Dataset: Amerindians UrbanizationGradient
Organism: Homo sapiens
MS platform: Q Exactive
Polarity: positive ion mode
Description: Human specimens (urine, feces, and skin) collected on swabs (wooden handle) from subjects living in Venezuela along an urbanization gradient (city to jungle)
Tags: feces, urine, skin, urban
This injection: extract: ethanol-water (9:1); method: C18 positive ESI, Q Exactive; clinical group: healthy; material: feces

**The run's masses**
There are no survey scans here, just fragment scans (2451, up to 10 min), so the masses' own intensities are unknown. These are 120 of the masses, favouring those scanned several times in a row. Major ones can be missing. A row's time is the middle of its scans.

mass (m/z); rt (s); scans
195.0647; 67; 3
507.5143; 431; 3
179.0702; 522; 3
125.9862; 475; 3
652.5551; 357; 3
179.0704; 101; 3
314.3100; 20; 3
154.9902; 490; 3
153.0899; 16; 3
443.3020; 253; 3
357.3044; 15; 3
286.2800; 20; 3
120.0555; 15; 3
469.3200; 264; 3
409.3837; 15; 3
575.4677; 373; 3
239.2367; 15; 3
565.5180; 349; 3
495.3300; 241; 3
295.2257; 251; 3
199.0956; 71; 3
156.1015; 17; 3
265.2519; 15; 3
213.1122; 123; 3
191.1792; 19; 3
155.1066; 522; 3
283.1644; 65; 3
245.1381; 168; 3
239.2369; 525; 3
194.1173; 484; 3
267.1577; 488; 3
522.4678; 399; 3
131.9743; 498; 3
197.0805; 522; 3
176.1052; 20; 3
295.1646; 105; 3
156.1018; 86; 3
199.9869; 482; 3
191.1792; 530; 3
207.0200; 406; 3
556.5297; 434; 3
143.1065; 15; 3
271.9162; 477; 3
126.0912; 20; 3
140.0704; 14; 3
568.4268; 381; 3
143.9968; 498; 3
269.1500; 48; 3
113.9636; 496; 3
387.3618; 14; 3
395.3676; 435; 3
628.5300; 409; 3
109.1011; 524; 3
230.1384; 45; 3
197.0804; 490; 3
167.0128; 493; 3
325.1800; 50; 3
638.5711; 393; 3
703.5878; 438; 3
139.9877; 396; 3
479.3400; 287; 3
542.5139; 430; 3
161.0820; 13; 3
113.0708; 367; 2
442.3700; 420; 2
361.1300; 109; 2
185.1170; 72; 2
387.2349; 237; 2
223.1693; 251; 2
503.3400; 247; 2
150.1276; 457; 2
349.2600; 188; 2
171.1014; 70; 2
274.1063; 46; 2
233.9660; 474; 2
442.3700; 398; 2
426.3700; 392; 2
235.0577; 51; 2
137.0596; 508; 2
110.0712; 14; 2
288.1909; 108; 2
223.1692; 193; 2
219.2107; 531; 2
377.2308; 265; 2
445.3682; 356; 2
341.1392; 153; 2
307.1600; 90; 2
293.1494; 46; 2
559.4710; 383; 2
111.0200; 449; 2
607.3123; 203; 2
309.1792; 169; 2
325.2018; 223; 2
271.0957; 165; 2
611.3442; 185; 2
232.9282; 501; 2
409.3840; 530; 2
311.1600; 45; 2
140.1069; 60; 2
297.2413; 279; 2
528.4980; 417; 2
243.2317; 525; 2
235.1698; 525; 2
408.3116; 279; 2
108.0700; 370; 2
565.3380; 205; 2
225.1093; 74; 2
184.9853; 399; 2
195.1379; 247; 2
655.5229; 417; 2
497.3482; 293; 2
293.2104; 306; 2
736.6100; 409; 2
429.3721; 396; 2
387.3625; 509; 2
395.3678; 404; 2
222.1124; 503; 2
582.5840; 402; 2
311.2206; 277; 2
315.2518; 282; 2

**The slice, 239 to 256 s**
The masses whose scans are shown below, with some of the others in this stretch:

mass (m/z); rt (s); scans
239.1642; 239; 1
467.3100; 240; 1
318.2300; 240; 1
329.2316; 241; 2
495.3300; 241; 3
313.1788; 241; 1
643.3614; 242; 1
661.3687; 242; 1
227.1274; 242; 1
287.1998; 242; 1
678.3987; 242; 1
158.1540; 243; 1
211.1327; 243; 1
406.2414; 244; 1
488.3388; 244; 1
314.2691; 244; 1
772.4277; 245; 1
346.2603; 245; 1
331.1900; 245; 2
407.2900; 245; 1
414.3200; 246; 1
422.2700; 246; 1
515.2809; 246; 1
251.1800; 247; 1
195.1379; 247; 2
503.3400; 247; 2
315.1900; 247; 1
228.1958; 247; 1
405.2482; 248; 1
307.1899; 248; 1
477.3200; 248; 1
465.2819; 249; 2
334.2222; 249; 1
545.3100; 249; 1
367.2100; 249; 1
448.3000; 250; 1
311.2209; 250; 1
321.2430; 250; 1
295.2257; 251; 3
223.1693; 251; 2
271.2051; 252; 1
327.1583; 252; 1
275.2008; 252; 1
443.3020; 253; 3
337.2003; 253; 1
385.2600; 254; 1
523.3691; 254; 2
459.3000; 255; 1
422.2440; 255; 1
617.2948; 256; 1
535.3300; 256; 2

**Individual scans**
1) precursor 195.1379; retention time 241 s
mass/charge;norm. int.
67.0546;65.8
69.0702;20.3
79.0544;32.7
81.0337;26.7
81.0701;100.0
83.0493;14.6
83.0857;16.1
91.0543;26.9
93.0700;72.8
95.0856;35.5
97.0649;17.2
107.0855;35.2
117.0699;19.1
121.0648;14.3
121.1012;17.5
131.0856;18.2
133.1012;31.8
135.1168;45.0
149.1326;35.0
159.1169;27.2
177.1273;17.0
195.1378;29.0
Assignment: The ion is C12H19O2+.
Fragment ions: 195.1378 precursor; 177.1273 C12H17O+ (H2O lost); 159.1169 C12H15+ (2 H2O lost); 149.1326 C11H17+ (CH2O2 lost); 131.0856 C10H11+; 121.0648 C8H9O+ (C4H10O lost); 117.0699 C9H9+; 107.0855 C8H11+ (C4H8O2 lost); 97.0649 C6H9O+ (C6H10O lost); 95.0856 C7H11+; 93.0700 C7H9+; 91.0543 C7H7+; 83.0857 C6H11+; 83.0493 C5H7O+; 81.0701 C6H9+; 81.0337 C5H5O+; 79.0544 C6H7+; 69.0702 C5H9+; 67.0546 C5H7+

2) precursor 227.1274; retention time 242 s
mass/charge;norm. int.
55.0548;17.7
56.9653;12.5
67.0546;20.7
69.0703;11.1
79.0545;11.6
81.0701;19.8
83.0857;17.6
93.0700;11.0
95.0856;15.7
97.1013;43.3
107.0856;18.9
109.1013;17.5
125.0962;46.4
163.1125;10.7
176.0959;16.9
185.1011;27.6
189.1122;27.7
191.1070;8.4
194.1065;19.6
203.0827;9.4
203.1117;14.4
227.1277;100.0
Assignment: The ion is C12H19O4+. Possibly formed in the source.
Fragment ions: 227.1277 precursor; 191.1070 C12H15O2+ (2 H2O lost); 189.1122 C9H17O4+ (C3H2 lost); 163.1125 C11H15O+ (CH2O2 + H2O lost); 125.0962 C8H13O+; 109.1013 C8H13+; 107.0856 C8H11+; 97.1013 C7H13+; 95.0856 C7H11+; 93.0700 C7H9+; 83.0857 C6H11+; 81.0701 C6H9+; 79.0545 C6H7+; 69.0703 C5H9+; 67.0546 C5H7+; 55.0548 C4H7+

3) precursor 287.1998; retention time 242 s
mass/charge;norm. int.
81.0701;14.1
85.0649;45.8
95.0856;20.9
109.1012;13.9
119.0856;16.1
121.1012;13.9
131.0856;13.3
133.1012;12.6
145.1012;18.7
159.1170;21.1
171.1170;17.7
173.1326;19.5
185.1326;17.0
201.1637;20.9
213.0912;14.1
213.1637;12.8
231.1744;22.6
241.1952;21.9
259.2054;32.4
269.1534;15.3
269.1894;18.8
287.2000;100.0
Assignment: The ion is C19H27O2+.
Fragment ions: 287.2000 precursor; 269.1894 C19H25O+ (H2O lost); 259.2054 C18H27O+ (CO lost); 241.1952 C18H25+ (CH2O2 lost); 231.1744 C16H23O+ (C3H4O lost); 213.1637 C16H21+ (C3H6O2 lost); 201.1637 C15H21+ (C4H6O2 lost); 185.1326 C14H17+; 173.1326 C13H17+; 171.1170 C13H15+; 159.1170 C12H15+; 145.1012 C11H13+; 131.0856 C10H11+; 119.0856 C9H11+; 109.1012 C8H13+; 95.0856 C7H11+; 85.0649 C5H9O+; 81.0701 C6H9+

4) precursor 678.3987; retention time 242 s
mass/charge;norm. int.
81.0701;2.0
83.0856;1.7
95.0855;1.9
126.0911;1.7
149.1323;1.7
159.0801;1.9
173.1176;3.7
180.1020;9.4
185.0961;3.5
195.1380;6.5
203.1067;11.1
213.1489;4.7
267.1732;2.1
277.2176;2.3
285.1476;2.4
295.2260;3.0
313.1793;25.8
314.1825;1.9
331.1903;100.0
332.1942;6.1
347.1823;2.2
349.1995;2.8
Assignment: [2M+NH4]+ of C20H26O4; probably 15-Hydroxy-7-oxodehydroabietic acid, CC(C)(O)c1ccc2c(c1)C(=O)CC1C(C)(C(=O)O)CCCC21C or a near isomer. Likely class: Prenol lipids. This ion alone may not settle the call.
Fragment ions: 331.1903 C20H27O4+; 313.1793 C20H25O3+; 213.1489 C12H21O3+; 203.1067 C13H15O2+; 195.1380 C12H19O2+; 180.1020 C10H14NO2+

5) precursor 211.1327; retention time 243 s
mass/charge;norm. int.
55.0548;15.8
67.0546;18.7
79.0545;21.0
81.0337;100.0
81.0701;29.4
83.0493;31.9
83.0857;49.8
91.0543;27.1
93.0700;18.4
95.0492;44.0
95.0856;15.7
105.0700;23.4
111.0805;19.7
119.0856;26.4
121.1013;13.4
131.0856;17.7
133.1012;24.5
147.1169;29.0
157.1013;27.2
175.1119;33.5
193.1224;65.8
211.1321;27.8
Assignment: The ion is C12H19O3+.
Fragment ions: 211.1321 precursor; 193.1224 C12H17O2+ (H2O lost); 175.1119 C12H15O+ (2 H2O lost); 157.1013 C12H13+ (3 H2O lost); 147.1169 C11H15+ (CH2O2 + H2O lost); 131.0856 C10H11+; 119.0856 C9H11+ (C3H8O3 lost); 111.0805 C7H11O+; 105.0700 C8H9+; 95.0856 C7H11+; 95.0492 C6H7O+; 93.0700 C7H9+; 91.0543 C7H7+; 83.0857 C6H11+; 83.0493 C5H7O+; 81.0701 C6H9+; 81.0337 C5H5O+; 79.0545 C6H7+; 67.0546 C5H7+; 55.0548 C4H7+

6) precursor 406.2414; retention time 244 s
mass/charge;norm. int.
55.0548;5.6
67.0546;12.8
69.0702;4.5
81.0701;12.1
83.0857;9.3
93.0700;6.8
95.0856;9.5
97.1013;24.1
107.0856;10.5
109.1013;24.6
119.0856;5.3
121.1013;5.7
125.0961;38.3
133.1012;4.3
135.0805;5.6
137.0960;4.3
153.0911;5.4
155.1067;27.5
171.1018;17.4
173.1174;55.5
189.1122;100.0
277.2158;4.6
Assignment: Ion C19H36NO8+, likely [M+NH4]+ of C19H32O8; structure open. This scan alone may not settle the call.
Fragment ions: 277.2158 C18H29O2+; 189.1122 C9H17O4+; 173.1174 C9H17O3+; 171.1018 C9H15O3+; 155.1067 C9H15O2+; 153.0911 C9H13O2+; 137.0960 C9H13O+; 135.0805 C9H11O+; 125.0961 C8H13O+; 119.0856 C9H11+; 109.1013 C8H13+; 107.0856 C8H11+; 97.1013 C7H13+; 95.0856 C7H11+; 93.0700 C7H9+; 83.0857 C6H11+; 81.0701 C6H9+; 69.0702 C5H9+; 67.0546 C5H7+; 55.0548 C4H7+
Structure candidates for C19H32O8 [M+NH4]+, most likely first: 9-(8-carboxyoctanoyloxymethoxy)-9-oxononanoic acid, O=C(O)CCCCCCCC(=O)OCOC(=O)CCCCCCCC(=O)O, p=0.16; O=C(O)CCCCCCCC(=O)OC(CCCCCCCC(=O)O)C(=O)O (in silico), p=0.03; something else, p=0.81

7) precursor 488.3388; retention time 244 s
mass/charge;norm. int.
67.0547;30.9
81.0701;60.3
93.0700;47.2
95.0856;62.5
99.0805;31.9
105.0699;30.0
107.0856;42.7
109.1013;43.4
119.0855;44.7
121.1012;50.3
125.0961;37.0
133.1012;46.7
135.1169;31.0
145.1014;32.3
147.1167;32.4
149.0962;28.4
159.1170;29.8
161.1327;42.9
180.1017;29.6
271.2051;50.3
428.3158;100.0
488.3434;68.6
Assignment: Tentative composition C22H50NO10+. This ion alone may not settle the call.
Fragment ions: 488.3434 precursor; 180.1017 C10H14NO2+; 161.1327 C12H17+; 159.1170 C12H15+; 149.0962 C10H13O+; 147.1167 C11H15+; 145.1014 C11H13+; 125.0961 C8H13O+; 119.0855 C9H11+; 109.1013 C8H13+; 107.0856 C8H11+; 105.0699 C8H9+; 99.0805 C6H11O+; 95.0856 C7H11+; 93.0700 C7H9+; 81.0701 C6H9+; 67.0547 C5H7+

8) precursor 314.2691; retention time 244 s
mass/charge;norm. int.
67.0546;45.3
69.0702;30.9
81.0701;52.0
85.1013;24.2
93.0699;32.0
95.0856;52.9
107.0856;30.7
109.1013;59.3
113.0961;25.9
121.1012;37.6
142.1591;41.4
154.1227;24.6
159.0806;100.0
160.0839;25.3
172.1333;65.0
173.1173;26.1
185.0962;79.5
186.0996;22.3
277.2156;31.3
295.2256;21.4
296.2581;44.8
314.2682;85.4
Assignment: Ion C18H36NO3+, likely [M+H]+ of C18H35NO3; structure open.
Fragment ions: 314.2682 precursor; 296.2581 C18H34NO2+ (H2O lost); 173.1173 C9H17O3+; 172.1333 C9H18NO2+; 154.1227 C9H16NO+; 142.1591 C9H20N+; 113.0961 C7H13O+; 109.1013 C8H13+; 107.0856 C8H11+; 95.0856 C7H11+; 93.0699 C7H9+; 85.1013 C6H13+; 81.0701 C6H9+; 69.0702 C5H9+; 67.0546 C5H7+

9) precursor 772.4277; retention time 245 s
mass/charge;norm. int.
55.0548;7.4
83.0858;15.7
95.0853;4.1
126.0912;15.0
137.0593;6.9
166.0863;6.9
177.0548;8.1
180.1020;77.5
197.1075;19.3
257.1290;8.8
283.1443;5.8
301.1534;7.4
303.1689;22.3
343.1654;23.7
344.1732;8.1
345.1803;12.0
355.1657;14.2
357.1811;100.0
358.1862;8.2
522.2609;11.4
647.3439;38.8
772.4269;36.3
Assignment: Tentative composition C43H58N5O8+.
Fragment ions: 772.4269 precursor; 357.1811 C20H25N2O4+; 355.1657 C20H23N2O4+; 345.1803 C19H25N2O4+; 343.1654 C19H23N2O4+; 283.1443 C17H19N2O2+; 257.1290 C15H17N2O2+; 197.1075 C13H13N2+; 180.1020 C10H14NO2+; 177.0548 C10H9O3+; 166.0863 C9H12NO2+; 137.0593 C8H9O2+; 126.0912 C7H12NO+; 95.0853 C7H11+; 83.0858 C6H11+; 55.0548 C4H7+

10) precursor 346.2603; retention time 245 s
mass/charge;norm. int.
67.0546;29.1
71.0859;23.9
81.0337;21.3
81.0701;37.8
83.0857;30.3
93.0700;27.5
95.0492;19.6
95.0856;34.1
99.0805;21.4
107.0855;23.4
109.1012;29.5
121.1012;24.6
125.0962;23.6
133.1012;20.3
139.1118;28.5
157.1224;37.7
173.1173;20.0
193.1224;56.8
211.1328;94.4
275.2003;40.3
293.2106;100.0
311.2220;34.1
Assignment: Ion C18H36NO5+, likely [M+NH4]+ of C18H32O5; structure open.
Fragment ions: 311.2220 C18H31O4+ (H2O + NH3 lost); 293.2106 C18H29O3+ (2 H2O + NH3 lost); 275.2003 C18H27O2+; 173.1173 C9H17O3+; 157.1224 C9H17O2+; 139.1118 C9H15O+; 125.0962 C8H13O+; 109.1012 C8H13+; 107.0855 C8H11+; 99.0805 C6H11O+; 95.0856 C7H11+; 95.0492 C6H7O+; 93.0700 C7H9+; 83.0857 C6H11+; 81.0701 C6H9+; 81.0337 C5H5O+; 71.0859 C5H11+; 67.0546 C5H7+

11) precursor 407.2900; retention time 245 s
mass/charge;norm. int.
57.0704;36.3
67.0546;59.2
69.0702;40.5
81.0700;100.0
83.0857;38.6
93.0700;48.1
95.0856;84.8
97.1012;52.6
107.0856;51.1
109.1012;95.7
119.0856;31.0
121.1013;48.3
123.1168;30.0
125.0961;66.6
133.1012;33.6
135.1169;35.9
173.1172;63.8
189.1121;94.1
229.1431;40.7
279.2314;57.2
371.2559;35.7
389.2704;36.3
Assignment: Ranked ion formulas (unconfirmed): C23H39N2O4+ 0.49. Fragments with one fitting formula: 123.1168 C9H15+, 119.0856 C9H11+, 109.1012 C8H13+, 107.0856 C8H11+, 97.1012 C7H13+, 95.0856 C7H11+, 93.0700 C7H9+, 83.0857 C6H11+, 81.0700 C6H9+, 69.0702 C5H9+, 67.0546 C5H7+, 57.0704 C4H9+.

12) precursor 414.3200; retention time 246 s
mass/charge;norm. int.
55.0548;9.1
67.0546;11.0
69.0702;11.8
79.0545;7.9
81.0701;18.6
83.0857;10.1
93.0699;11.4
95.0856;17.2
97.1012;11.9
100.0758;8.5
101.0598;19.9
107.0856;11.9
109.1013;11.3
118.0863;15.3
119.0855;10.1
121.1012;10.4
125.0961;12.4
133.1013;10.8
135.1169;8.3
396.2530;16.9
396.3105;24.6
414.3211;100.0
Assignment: Ion C23H44NO5+, likely [M+H]+ of C23H43NO5; structure open.
Fragment ions: 414.3211 precursor; 396.3105 C23H42NO4+ (H2O lost); 125.0961 C8H13O+; 119.0855 C9H11+; 118.0863 C5H12NO2+; 109.1013 C8H13+; 107.0856 C8H11+; 101.0598 C5H9O2+; 100.0758 C5H10NO+; 97.1012 C7H13+; 95.0856 C7H11+; 93.0699 C7H9+; 83.0857 C6H11+; 81.0701 C6H9+; 79.0545 C6H7+; 69.0702 C5H9+; 67.0546 C5H7+; 55.0548 C4H7+

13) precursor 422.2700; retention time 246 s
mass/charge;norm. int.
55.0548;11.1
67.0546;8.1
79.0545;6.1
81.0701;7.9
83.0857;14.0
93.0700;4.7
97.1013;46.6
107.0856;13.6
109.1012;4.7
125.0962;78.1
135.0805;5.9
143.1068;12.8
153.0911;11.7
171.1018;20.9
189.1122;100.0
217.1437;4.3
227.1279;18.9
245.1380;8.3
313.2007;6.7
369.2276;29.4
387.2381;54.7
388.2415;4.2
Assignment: Fragments with one fitting formula: 107.0856 C8H11+, 97.1013 C7H13+, 83.0857 C6H11+, 81.0701 C6H9+, 79.0545 C6H7+, 67.0546 C5H7+, 55.0548 C4H7+.

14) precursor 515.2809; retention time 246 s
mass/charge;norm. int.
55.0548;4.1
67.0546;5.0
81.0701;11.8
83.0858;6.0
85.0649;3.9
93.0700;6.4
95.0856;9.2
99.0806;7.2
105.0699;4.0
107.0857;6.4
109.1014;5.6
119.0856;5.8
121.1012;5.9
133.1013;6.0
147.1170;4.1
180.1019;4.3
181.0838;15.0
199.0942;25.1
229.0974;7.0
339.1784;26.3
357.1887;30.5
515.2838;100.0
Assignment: Fragments with one fitting formula: 147.1170 C11H15+, 119.0856 C9H11+, 109.1014 C8H13+, 107.0857 C8H11+, 105.0699 C8H9+, 95.0856 C7H11+, 93.0700 C7H9+, 83.0858 C6H11+, 81.0701 C6H9+, 67.0546 C5H7+, 55.0548 C4H7+.

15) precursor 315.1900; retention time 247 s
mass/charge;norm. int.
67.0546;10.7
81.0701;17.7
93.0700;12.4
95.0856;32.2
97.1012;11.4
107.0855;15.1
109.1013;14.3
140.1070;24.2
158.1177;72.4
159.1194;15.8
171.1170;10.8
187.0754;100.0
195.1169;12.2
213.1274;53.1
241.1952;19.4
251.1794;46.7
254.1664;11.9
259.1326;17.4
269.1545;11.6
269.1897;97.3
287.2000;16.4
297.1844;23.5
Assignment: Fragments with one fitting formula: 171.1170 C13H15+, 109.1013 C8H13+, 107.0855 C8H11+, 97.1012 C7H13+, 95.0856 C7H11+, 93.0700 C7H9+, 81.0701 C6H9+, 67.0546 C5H7+.

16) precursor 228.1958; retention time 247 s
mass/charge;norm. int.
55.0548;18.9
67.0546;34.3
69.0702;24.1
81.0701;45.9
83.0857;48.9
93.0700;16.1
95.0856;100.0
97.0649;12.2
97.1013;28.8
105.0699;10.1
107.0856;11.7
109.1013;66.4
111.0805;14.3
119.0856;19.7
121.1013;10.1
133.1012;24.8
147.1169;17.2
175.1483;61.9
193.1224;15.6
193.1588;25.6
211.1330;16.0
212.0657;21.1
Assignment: The ion is C13H26NO2+. Likely class: Fatty Acyls.
Fragment ions: 193.1588 C13H21O+ (H2O + NH3 lost); 175.1483 C13H19+ (2 H2O + NH3 lost); 147.1169 C11H15+; 119.0856 C9H11+; 111.0805 C7H11O+; 109.1013 C8H13+; 107.0856 C8H11+; 105.0699 C8H9+; 97.1013 C7H13+; 97.0649 C6H9O+; 95.0856 C7H11+; 93.0700 C7H9+; 83.0857 C6H11+; 81.0701 C6H9+; 69.0702 C5H9+; 67.0546 C5H7+; 55.0548 C4H7+

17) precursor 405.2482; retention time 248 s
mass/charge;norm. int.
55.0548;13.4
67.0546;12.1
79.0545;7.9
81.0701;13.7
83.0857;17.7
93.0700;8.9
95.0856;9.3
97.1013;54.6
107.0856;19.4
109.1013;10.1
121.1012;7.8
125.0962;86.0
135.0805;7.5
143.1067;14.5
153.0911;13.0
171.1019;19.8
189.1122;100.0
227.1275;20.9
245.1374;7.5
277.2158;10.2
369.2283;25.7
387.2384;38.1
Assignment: Tentative composition C20H37O8+.
Fragment ions: 387.2384 C20H35O7+ (H2O lost); 369.2283 C20H33O6+ (2 H2O lost); 277.2158 C18H29O2+; 245.1374 C12H21O5+; 227.1275 C12H19O4+; 189.1122 C9H17O4+; 171.1019 C9H15O3+; 153.0911 C9H13O2+; 143.1067 C8H15O2+; 135.0805 C9H11O+; 125.0962 C8H13O+; 109.1013 C8H13+; 107.0856 C8H11+; 97.1013 C7H13+; 95.0856 C7H11+; 93.0700 C7H9+; 83.0857 C6H11+; 81.0701 C6H9+; 79.0545 C6H7+; 67.0546 C5H7+; 55.0548 C4H7+

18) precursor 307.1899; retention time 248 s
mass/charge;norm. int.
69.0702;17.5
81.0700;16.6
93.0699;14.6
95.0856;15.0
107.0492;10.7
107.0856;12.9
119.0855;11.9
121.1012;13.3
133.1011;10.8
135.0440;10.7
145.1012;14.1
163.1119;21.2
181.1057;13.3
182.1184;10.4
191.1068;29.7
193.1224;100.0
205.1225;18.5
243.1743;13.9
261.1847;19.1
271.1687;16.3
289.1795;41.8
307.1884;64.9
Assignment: The ion is C18H27O4+.
Fragment ions: 307.1884 precursor; 289.1795 C18H25O3+ (H2O lost); 271.1687 C18H23O2+ (2 H2O lost); 261.1847 C17H25O2+ (CH2O2 lost); 243.1743 C17H23O+ (CH2O2 + H2O lost); 205.1225 C13H17O2+; 193.1224 C12H17O2+; 191.1068 C12H15O2+; 163.1119 C11H15O+; 145.1012 C11H13+; 135.0440 C8H7O2+; 119.0855 C9H11+; 107.0856 C8H11+; 107.0492 C7H7O+; 95.0856 C7H11+; 93.0699 C7H9+; 81.0700 C6H9+; 69.0702 C5H9+

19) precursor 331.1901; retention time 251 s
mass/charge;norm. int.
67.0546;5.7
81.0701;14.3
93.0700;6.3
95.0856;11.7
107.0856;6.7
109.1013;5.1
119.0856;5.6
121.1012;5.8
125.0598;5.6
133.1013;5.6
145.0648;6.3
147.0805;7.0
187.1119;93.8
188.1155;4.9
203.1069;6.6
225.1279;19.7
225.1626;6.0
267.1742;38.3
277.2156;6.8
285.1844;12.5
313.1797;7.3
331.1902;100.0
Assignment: Comes out with scan 4, and the two masses fit one molecule, C20H26O4, as [2M+NH4]+ there and [M+H]+ here. So this ion is probably C20H27O4+.
Fragment ions: 331.1902 precursor; 313.1797 C20H25O3+ (H2O lost); 285.1844 C19H25O2+ (CH2O2 lost); 267.1742 C19H23O+ (CH2O2 + H2O lost); 225.1626 C17H21+; 225.1279 C16H17O+; 203.1069 C13H15O2+; 187.1119 C13H15O+; 147.0805 C10H11O+; 145.0648 C10H9O+; 125.0598 C7H9O2+; 119.0856 C9H11+; 109.1013 C8H13+; 107.0856 C8H11+; 95.0856 C7H11+; 93.0700 C7H9+; 81.0701 C6H9+; 67.0546 C5H7+

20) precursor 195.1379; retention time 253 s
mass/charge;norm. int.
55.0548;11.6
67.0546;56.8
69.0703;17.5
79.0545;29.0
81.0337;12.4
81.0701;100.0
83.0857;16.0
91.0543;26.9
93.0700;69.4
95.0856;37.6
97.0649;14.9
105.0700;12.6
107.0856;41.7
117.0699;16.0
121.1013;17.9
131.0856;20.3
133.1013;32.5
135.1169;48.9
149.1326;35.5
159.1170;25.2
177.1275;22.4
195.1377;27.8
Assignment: The ion is C12H19O2+.
Fragment ions: 195.1377 precursor; 177.1275 C12H17O+ (H2O lost); 159.1170 C12H15+ (2 H2O lost); 149.1326 C11H17+ (CH2O2 lost); 131.0856 C10H11+; 117.0699 C9H9+; 107.0856 C8H11+ (C4H8O2 lost); 105.0700 C8H9+ (C4H10O2 lost); 97.0649 C6H9O+ (C6H10O lost); 95.0856 C7H11+; 93.0700 C7H9+; 91.0543 C7H7+; 83.0857 C6H11+; 81.0701 C6H9+; 81.0337 C5H5O+; 79.0545 C6H7+; 69.0703 C5H9+; 67.0546 C5H7+; 55.0548 C4H7+

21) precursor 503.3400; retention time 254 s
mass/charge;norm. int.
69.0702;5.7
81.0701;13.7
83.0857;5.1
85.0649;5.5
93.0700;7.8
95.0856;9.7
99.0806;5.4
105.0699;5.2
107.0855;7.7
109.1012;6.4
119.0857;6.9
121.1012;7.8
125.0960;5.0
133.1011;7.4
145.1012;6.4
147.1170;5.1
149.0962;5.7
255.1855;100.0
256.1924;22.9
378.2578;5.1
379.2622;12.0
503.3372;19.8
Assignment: Tentative composition C30H47O6+. This scan alone may not settle the call. Much of the strong signal is not assigned to this ion.

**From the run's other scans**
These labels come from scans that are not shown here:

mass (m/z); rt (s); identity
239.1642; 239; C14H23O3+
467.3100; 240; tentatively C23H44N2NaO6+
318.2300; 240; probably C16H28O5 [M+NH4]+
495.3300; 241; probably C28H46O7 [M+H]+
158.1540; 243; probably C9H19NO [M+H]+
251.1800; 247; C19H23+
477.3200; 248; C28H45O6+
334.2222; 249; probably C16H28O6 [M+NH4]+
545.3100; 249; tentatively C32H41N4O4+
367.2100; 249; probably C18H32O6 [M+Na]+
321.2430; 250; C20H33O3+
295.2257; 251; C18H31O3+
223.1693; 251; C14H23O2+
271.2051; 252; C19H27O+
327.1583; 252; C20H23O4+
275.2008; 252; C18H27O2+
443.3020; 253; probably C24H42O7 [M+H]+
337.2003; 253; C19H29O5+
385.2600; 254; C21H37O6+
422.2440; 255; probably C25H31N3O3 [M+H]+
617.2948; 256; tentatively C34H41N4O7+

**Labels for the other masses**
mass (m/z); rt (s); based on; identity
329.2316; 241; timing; probably [M+H]+ of the molecule that gives 346.2603 (C18H32O5)
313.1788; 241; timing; probably [M+H-H2O]+ of the molecule that gives 678.3987 (likely 15-Hydroxy-7-oxodehydroabietic acid or an isomer)
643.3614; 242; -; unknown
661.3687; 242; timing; probably [2M+H]+ of the molecule that gives 678.3987 (likely 15-Hydroxy-7-oxodehydroabietic acid or an isomer)
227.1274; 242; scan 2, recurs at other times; C12H19O4+ (perhaps background, or a peak's tail)
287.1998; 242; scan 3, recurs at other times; C19H27O2+ (perhaps background, or a peak's tail)
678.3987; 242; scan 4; likely 15-Hydroxy-7-oxodehydroabietic acid or an isomer, C20H26O4 [2M+NH4]+
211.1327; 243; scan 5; C12H19O3+
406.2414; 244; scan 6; probably C19H32O8 [M+NH4]+
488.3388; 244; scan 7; tentatively C22H50NO10+
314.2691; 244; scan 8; probably C18H35NO3 [M+H]+
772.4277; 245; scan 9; tentatively C43H58N5O8+
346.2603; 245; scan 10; probably C18H32O5 [M+NH4]+
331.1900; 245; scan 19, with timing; probably [M+H]+ of the molecule that gives 678.3987 (likely 15-Hydroxy-7-oxodehydroabietic acid or an isomer)
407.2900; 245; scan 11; unknown
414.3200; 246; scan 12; probably C23H43NO5 [M+H]+
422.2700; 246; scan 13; unknown
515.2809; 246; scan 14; unknown
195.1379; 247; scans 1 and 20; C12H19O2+
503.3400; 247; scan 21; tentatively C30H47O6+ (the spectrum may be mixed)
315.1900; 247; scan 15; unknown
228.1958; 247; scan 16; C13H26NO2+
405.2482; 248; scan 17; tentatively C20H37O8+
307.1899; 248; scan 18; C18H27O4+
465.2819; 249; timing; probably [M+Na]+ of the molecule that gives 443.3020 (C24H42O7)
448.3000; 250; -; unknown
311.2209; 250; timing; probably [M+H-H2O]+ of the molecule that gives 346.2603 (C18H32O5)
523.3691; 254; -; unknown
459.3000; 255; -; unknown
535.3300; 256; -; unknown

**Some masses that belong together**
- At 242 s, 4 masses probably come from one molecule, likely 15-Hydroxy-7-oxodehydroabietic acid or an isomer (C20H26O4): 678.3987 [2M+NH4]+, 331.1900 [M+H]+, 313.1788 [M+H-H2O]+ and 661.3687 [2M+H]+.
- At 245 s, 3 masses probably come from one molecule, C18H32O5: 346.2603 [M+NH4]+, 329.2316 [M+H]+ and 311.2209 [M+H-H2O]+.
- At 253 s, 2 masses probably come from one molecule, C24H42O7: 443.3020 [M+H]+ and 465.2819 [M+Na]+.